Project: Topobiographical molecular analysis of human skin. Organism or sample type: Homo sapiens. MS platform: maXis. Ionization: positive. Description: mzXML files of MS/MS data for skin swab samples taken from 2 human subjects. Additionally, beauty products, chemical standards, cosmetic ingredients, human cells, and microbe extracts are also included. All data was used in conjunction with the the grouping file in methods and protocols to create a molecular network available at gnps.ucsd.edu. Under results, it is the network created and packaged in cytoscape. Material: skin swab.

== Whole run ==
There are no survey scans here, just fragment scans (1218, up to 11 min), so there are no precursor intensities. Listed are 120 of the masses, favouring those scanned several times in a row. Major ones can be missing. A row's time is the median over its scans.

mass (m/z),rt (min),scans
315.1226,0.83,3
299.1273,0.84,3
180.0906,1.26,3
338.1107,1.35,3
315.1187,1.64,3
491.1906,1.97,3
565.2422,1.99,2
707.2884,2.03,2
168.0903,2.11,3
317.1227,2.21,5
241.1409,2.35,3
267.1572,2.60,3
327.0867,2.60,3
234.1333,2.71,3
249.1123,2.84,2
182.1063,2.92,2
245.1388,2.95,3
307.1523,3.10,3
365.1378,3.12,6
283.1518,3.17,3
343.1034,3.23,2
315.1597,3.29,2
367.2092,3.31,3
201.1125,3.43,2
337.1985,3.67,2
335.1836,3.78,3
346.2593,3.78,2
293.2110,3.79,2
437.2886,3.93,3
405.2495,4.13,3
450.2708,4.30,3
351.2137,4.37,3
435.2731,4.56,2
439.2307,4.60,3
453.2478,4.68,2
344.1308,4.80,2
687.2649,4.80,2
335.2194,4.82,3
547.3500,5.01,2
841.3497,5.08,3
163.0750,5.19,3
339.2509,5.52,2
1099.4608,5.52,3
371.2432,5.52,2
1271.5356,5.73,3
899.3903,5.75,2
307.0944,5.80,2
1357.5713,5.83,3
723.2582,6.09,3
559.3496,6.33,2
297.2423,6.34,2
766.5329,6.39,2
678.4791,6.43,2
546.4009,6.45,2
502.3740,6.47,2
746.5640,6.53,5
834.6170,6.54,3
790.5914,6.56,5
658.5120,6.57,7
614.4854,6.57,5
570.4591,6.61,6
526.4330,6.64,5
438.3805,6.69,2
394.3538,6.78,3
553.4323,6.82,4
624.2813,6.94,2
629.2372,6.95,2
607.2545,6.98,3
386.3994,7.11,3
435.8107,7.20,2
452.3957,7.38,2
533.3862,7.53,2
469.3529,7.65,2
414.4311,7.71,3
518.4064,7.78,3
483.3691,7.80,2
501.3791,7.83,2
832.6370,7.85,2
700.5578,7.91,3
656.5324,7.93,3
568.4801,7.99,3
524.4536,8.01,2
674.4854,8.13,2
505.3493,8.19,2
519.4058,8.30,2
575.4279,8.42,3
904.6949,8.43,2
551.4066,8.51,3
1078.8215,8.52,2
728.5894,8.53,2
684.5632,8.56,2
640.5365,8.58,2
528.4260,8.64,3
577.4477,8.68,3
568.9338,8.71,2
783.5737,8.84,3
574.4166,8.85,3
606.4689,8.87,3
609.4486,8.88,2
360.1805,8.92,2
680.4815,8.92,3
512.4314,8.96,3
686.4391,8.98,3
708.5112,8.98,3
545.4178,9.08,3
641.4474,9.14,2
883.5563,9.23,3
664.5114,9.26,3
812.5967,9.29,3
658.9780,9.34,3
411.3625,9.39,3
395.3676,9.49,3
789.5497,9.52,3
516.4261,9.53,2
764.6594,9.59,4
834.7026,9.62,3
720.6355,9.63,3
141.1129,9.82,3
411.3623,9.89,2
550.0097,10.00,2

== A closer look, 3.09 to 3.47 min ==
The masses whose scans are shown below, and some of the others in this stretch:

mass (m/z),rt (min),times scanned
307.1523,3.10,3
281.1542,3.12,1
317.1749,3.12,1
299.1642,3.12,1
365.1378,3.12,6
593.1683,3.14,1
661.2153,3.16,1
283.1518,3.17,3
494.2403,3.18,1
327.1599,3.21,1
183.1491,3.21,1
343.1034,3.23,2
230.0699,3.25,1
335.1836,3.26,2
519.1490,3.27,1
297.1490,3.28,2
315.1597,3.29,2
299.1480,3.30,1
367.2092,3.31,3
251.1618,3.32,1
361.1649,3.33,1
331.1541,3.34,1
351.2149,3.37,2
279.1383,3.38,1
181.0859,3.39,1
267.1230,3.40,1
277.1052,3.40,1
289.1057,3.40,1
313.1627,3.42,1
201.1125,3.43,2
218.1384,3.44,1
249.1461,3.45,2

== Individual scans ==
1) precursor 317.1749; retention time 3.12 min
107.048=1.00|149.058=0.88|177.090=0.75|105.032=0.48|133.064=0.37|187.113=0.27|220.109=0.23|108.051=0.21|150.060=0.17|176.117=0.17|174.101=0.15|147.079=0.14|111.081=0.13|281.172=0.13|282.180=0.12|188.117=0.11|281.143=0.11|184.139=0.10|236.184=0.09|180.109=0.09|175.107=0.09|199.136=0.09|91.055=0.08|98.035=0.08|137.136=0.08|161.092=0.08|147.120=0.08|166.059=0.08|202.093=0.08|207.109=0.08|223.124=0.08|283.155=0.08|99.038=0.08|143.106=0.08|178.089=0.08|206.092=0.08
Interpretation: Tentative composition C19H25O4+.
Assigned peaks: 187.113 C13H15O+ (loss of C6H10O3); 177.090 C11H13O2+ (loss of C8H12O2); 149.058 C9H9O2+ (loss of C10H16O2); 147.079 C10H11O+ (loss of C9H14O3); 143.106 C8H15O2+ (loss of C11H10O2); 133.064 C9H9O+ (loss of C10H16O3); 111.081 C7H11O+; 107.048 C7H7O+; 105.032 C7H5O+; 91.055 C7H7+

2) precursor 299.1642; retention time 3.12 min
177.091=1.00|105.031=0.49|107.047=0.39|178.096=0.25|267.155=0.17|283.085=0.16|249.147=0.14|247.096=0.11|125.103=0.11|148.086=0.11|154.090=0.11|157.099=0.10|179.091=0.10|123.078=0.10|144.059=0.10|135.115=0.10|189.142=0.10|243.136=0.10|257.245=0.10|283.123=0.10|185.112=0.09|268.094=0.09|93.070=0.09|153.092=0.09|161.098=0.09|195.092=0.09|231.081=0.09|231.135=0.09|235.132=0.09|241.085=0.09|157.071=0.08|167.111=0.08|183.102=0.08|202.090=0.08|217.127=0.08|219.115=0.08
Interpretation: Tentative composition C19H23O3+. This scan alone may not settle the call.
Assigned peaks: 249.147 C15H21O3+ (loss of C4H2); 243.136 C16H19O2+ (loss of C3H4O); 241.085 C15H13O3+ (loss of C4H10); 235.132 C14H19O3+ (loss of C5H4); 231.135 C15H19O2+ (loss of C4H4O); 219.115 C17H15+; 183.102 C10H15O3+ (loss of C9H8); 177.091 C11H13O2+ (loss of C8H10O); 157.099 C12H13+ (loss of C7H10O3); 153.092 C9H13O2+ (loss of C10H10O); 135.115 C10H15+ (loss of C9H8O3); 123.078 C8H11O+ (loss of C11H12O2); 107.047 C7H7O+ (loss of C12H16O2); 93.070 C7H9+

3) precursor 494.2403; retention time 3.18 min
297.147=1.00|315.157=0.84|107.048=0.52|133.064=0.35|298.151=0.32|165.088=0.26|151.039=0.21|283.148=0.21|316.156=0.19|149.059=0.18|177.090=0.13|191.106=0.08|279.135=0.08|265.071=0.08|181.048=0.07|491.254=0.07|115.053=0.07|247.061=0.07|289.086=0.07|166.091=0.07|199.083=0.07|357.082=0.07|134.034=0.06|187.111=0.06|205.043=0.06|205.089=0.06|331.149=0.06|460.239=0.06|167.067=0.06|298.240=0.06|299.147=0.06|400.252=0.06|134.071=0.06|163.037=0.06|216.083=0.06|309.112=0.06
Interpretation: [M+NH4]+ of C25H32O9; a weak lead is O=C(CCc1ccc(O)cc1)CC(CCc1ccc(O)cc1)OC1OC(CO)C(O)C(O)C1O or something close to it.
Assigned peaks: 331.149 C19H23O5+ (loss of C6H13NO4); 316.156 C11H26NO9+ (loss of C14H10); 315.157 C19H23O4+ (loss of C6H13NO5); 299.147 C15H23O6+ (loss of C10H13NO3); 297.147 C19H21O3+ (loss of C6H15NO6); 283.148 C22H19+; 265.071 C13H13O6+; 216.083 C9H14NO5+; 191.106 C12H15O2+; 187.111 C13H15O+; 181.048 C9H9O4+; 177.090 C11H13O2+; 163.037 C9H7O3+; 151.039 C8H7O3+; 149.059 C9H9O2+; 133.064 C9H9O+; 115.053 C9H7+; 107.048 C7H7O+

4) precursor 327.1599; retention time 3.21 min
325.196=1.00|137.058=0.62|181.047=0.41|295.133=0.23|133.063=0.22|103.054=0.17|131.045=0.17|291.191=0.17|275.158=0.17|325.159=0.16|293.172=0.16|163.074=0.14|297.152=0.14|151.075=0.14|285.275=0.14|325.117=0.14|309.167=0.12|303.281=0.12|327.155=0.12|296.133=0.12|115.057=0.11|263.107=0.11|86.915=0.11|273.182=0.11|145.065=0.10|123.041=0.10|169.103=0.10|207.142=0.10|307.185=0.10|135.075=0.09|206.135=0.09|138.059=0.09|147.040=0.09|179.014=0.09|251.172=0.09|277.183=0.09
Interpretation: Tentative composition C20H23O4+.

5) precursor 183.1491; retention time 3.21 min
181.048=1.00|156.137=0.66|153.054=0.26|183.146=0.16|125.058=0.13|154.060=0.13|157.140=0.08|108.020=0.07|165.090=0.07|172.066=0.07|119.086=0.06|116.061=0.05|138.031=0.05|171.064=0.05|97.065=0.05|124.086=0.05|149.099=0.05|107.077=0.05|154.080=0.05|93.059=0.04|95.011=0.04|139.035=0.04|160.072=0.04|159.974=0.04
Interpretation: Tentative composition C10H19N2O+. This scan alone may not settle the call. Much of the strong signal is not assigned to this ion.

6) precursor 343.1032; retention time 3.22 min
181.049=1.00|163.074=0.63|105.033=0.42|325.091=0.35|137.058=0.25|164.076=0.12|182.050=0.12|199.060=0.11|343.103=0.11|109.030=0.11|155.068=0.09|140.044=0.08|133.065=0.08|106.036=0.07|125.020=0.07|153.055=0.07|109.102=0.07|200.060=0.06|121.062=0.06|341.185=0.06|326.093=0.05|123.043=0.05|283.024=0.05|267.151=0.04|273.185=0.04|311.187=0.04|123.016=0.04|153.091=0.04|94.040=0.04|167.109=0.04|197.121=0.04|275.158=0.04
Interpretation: [M+H-H2O]+ of C15H20O10; a weak lead is COc1cc(C(=O)OCC2OC(O)C(O)C(O)C2O)cc(OC)c1O or something close to it.
Chance of each structure for C15H20O10 [M+H-H2O]+: COc1cc(C(=O)OCC2OC(O)C(O)C(O)C2O)cc(OC)c1O (0.31); Benzoic acid + 1O, 2MeO, O-Hex, COc1cc(C(=O)OC2OC(CO)C(O)C(O)C2O)cc(OC)c1O (0.09); Glucosyringic acid, COc1cc(C(=O)O)cc(OC)c1OC1OC(CO)C(O)C(O)C1O (0.07); COc1cc(C(=O)OC2C(O)OC(CO)C(O)C2O)cc(OC)c1O (0.03); not listed (0.50)
Assigned peaks: 343.103 precursor; 325.091 C15H17O8+ (loss of H2O); 199.060 C9H11O5+ (loss of C6H8O4); 181.049 C9H9O4+ (loss of C6H10O5); 163.074 C10H11O2+ (loss of C5H8O7); 155.068 C8H11O3+ (loss of C7H8O6); 153.091 C9H13O2+ (loss of C6H6O7); 153.055 C8H9O3+ (loss of C7H10O6); 137.058 C8H9O2+; 133.065 C9H9O+; 123.043 C7H7O2+; 109.102 C8H13+; 105.033 C7H5O+

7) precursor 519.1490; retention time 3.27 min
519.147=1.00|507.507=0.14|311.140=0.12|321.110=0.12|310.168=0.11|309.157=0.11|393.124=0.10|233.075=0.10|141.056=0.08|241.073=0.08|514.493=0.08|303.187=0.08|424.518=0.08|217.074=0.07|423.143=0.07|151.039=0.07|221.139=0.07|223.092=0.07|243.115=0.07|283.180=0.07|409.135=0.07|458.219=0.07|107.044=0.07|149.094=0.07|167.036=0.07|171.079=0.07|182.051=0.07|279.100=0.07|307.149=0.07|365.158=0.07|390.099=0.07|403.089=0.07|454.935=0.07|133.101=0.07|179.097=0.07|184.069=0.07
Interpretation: Ion formula C23H28NaO12+; adduct and structure open. Another ion of the same compound would help confirm this.
Assigned peaks: 519.147 precursor; 409.135 C16H25O12+ (loss of C7H3Na); 403.089 C16H19O12+ (loss of C7H9Na); 393.124 C21H22NaO6+ (loss of C2H6O6); 233.075 C11H14NaO4+; 223.092 C10H16NaO4+; 221.139 C10H21O5+; 151.039 C8H7O3+; 133.101 C10H13+; 107.044 C5H8NaO+

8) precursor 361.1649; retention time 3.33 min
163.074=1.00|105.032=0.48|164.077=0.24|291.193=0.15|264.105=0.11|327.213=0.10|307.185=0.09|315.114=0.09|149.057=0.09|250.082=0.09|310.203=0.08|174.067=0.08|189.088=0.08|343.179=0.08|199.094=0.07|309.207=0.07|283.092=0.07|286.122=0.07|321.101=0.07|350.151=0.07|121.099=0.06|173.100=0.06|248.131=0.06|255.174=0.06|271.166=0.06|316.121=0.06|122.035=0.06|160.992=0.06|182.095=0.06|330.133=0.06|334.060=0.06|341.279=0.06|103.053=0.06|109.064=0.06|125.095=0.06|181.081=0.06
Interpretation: Tentative composition C20H25O6+.
Assigned peaks: 283.092 C17H15O4+; 271.166 C18H23O2+ (loss of C2H2O4); 255.174 C18H23O+ (loss of C2H2O5); 199.094 C10H15O4+ (loss of C10H10O2); 189.088 C12H13O2+ (loss of C8H12O4); 163.074 C10H11O2+ (loss of C10H14O4); 125.095 C8H13O+; 121.099 C9H13+; 109.064 C7H9O+; 105.032 C7H5O+; 103.053 C8H7+

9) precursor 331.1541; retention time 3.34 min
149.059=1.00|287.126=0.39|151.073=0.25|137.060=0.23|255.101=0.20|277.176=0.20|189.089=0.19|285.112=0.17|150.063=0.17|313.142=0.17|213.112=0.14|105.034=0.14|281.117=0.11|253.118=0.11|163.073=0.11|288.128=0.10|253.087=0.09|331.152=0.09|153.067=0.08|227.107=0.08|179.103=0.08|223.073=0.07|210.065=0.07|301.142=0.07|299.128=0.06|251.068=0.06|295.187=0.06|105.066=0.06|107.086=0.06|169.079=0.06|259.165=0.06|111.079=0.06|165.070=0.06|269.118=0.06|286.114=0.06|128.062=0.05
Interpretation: Ion C19H23O5+, likely [M+H]+ of C19H22O5; structure open.
Assigned peaks: 331.152 precursor; 313.142 C19H21O4+ (loss of H2O); 301.142 C18H21O4+ (loss of CH2O); 299.128 C18H19O4+ (loss of CH4O); 287.126 C17H19O4+ (loss of C2H4O); 285.112 C17H17O4+ (loss of C2H6O); 281.117 C18H17O3+; 269.118 C17H17O3+ (loss of C2H6O2); 259.165 C17H23O2+ (loss of C2O3); 255.101 C16H15O3+ (loss of C3H8O2); 253.118 C17H17O2+ (loss of C2H6O3); 253.087 C16H13O3+; 251.068 C16H11O3+; 227.107 C15H15O2+ (loss of C4H8O3); 213.112 C11H17O4+ (loss of C8H6O); 189.089 C12H13O2+ (loss of C7H10O3); 165.070 C13H9+ (loss of C6H14O5); 163.073 C10H11O2+ (loss of C9H12O3); 153.067 C12H9+ (loss of C7H14O5); 151.073 C9H11O2+ (loss of C10H12O3); 149.059 C9H9O2+ (loss of C10H14O3); 137.060 C8H9O2+ (loss of C11H14O3); 111.079 C7H11O+; 107.086 C8H11+; 105.034 C7H5O+

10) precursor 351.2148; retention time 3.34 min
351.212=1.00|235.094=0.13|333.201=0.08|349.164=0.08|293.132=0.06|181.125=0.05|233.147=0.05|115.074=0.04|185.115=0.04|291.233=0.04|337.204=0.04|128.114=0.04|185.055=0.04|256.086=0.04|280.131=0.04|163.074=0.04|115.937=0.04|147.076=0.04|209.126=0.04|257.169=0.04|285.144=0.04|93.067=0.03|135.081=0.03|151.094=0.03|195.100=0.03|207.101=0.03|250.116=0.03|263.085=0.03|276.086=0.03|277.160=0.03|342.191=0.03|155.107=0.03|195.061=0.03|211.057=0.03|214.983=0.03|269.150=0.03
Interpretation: Tentative composition C20H31O5+. This scan alone may not settle the call.

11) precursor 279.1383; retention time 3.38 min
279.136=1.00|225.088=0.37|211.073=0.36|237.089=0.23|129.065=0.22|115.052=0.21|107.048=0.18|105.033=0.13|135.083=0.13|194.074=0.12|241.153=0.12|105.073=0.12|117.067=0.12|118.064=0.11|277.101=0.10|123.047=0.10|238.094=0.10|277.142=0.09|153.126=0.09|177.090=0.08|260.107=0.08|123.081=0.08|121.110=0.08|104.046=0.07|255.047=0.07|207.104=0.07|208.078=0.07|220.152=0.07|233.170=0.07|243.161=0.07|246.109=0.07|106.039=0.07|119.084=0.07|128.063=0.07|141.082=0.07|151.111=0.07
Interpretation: Ion formula C19H19O2+; adduct and structure open. This scan alone may not settle the call.

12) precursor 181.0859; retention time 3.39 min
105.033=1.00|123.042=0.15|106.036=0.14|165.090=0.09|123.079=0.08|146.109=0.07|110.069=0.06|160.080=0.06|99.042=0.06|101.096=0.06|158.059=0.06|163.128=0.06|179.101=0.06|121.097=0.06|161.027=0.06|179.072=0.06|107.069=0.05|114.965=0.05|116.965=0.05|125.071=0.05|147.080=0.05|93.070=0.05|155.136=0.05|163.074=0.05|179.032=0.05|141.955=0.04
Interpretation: Ion C10H13O3+, likely [M+H]+ of C10H12O3; structure open.
Chance of each structure for C10H12O3 [M+H]+: 2-hydroxypropyl benzoate, CC(O)COC(=O)c1ccccc1 (0.38); 3-hydroxypropyl benzoate, O=C(OCCCO)c1ccccc1 (0.05); not listed (0.57)
Assigned peaks: 163.074 C10H11O2+ (loss of H2O); 123.079 C8H11O+ (loss of C2H2O2); 123.042 C7H7O2+ (loss of C3H6O); 105.033 C7H5O+ (loss of C3H8O2); 99.042 C5H7O2+ (loss of C5H6O); 93.070 C7H9+ (loss of C3H4O3)

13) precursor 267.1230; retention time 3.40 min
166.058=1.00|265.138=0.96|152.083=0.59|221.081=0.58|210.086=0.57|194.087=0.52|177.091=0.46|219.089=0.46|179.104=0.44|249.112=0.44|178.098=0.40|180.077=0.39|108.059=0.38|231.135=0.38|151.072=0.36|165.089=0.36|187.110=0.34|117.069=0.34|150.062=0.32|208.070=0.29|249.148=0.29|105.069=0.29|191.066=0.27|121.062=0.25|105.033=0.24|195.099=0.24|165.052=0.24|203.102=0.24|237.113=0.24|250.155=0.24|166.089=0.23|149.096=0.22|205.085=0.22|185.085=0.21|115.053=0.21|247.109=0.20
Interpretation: Ion C14H19O5+, likely [M+H]+ of C14H18O5; structure open. This scan alone may not settle the call.
Assigned peaks: 249.112 C14H17O4+ (loss of H2O); 237.113 C13H17O4+ (loss of CH2O); 221.081 C12H13O4+ (loss of C2H6O); 205.085 C12H13O3+ (loss of C2H6O2); 195.099 C11H15O3+ (loss of C3H4O2); 187.110 C13H15O+ (loss of CH4O4); 179.104 C11H15O2+ (loss of C3H4O3); 177.091 C11H13O2+ (loss of C3H6O3); 165.089 C10H13O2+ (loss of C4H6O3); 165.052 C9H9O3+ (loss of C5H10O2); 149.096 C10H13O+ (loss of C4H6O4); 117.069 C9H9+ (loss of C5H10O5); 115.053 C9H7+ (loss of C5H12O5); 105.069 C8H9+ (loss of C6H10O5); 105.033 C7H5O+ (loss of C7H14O4)

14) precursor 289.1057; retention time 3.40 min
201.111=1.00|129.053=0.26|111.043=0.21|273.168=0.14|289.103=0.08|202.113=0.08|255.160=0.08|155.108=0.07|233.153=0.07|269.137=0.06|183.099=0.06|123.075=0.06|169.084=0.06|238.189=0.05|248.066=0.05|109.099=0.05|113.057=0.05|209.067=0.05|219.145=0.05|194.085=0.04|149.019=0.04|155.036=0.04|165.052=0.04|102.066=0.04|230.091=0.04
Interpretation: Comes out with scan 13, and together they fit one molecule, C14H18O5, as [M+H]+ there and [M+Na]+ here. The ion is then C14H18NaO5+.
Assigned peaks: 289.103 precursor; 149.019 C6H6NaO3+ (loss of C8H12O2); 113.057 C4H10NaO2+ (loss of C10H8O3)

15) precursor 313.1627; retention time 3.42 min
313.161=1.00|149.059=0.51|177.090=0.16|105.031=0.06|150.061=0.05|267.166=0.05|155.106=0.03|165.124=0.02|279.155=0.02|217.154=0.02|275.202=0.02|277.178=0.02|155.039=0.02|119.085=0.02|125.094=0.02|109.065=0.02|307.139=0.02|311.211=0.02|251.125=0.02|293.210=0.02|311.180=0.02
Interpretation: Ion C14H26NaO6+, likely [M+Na]+ of C14H26O6; structure open. Another ion of the same compound would help confirm this.
Assigned peaks: 313.161 precursor; 217.154 C13H22NaO+ (loss of CH4O5); 177.090 C11H13O2+; 165.124 C9H18NaO+ (loss of C5H8O5); 155.106 C9H15O2+ (loss of C5H11NaO4); 149.059 C9H9O2+; 119.085 C9H11+; 109.065 C7H9O+

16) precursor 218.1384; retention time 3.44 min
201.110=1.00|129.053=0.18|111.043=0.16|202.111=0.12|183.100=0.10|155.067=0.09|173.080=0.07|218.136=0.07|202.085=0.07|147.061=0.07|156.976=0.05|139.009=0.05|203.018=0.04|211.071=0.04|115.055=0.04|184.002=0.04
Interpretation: Ion formula C10H20NO4+; adduct and structure open. This scan alone may not settle the call.
Assigned peaks: 218.136 precursor; 201.110 C10H17O4+ (loss of NH3); 183.100 C10H15O3+ (loss of H2O + NH3); 173.080 C8H13O4+ (loss of C2H7N); 129.053 C6H9O3+ (loss of C4H11NO); 115.055 C9H7+; 111.043 C6H7O2+

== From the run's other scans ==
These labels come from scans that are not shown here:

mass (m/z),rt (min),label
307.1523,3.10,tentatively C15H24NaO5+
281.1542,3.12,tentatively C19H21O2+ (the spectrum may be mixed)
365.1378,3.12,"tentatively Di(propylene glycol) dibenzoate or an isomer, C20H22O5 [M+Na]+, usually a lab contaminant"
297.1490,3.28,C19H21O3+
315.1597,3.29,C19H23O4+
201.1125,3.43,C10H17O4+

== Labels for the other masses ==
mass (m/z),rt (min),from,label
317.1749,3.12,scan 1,tentatively C19H25O4+
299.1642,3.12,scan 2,tentatively C19H23O3+
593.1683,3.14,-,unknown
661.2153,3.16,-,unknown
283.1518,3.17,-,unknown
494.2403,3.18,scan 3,"tentatively O=C(CCc1ccc(O)cc1)CC(CCc1ccc(O)cc1)OC1OC(CO)C(O)C(O)C1O or an isomer, C25H32O9 [M+NH4]+"
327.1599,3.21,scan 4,tentatively C20H23O4+
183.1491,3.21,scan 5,tentatively C10H19N2O+ (the spectrum may be mixed)
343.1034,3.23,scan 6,"tentatively COc1cc(C(=O)OCC2OC(O)C(O)C(O)C2O)cc(OC)c1O or an isomer, C15H20O10 [M+H-H2O]+"
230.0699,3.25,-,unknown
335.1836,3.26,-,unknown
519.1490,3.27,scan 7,probably C23H28NaO12+
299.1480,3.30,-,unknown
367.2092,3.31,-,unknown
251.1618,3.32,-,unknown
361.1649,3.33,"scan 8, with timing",probably [2M+H]+ of the molecule that gives 181.0859 (C10H12O3)
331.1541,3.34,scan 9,probably C19H22O5 [M+H]+
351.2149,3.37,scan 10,tentatively C20H31O5+
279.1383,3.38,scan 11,probably C19H19O2+
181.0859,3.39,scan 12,probably C10H12O3 [M+H]+
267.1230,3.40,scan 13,probably C14H18O5 [M+H]+
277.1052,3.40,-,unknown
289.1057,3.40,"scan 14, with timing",probably [M+Na]+ of the molecule that gives 267.1230 (C14H18O5)
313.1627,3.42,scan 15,probably C14H26O6 [M+Na]+
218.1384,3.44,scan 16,probably C10H20NO4+
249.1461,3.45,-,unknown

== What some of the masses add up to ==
- At 3.39 min, 2 masses probably come from one molecule, C10H12O3: 181.0859 [M+H]+ and 361.1649 [2M+H]+.
- At 3.40 min, 2 masses probably come from one molecule, C14H18O5: 267.1230 [M+H]+ and 289.1057 [M+Na]+.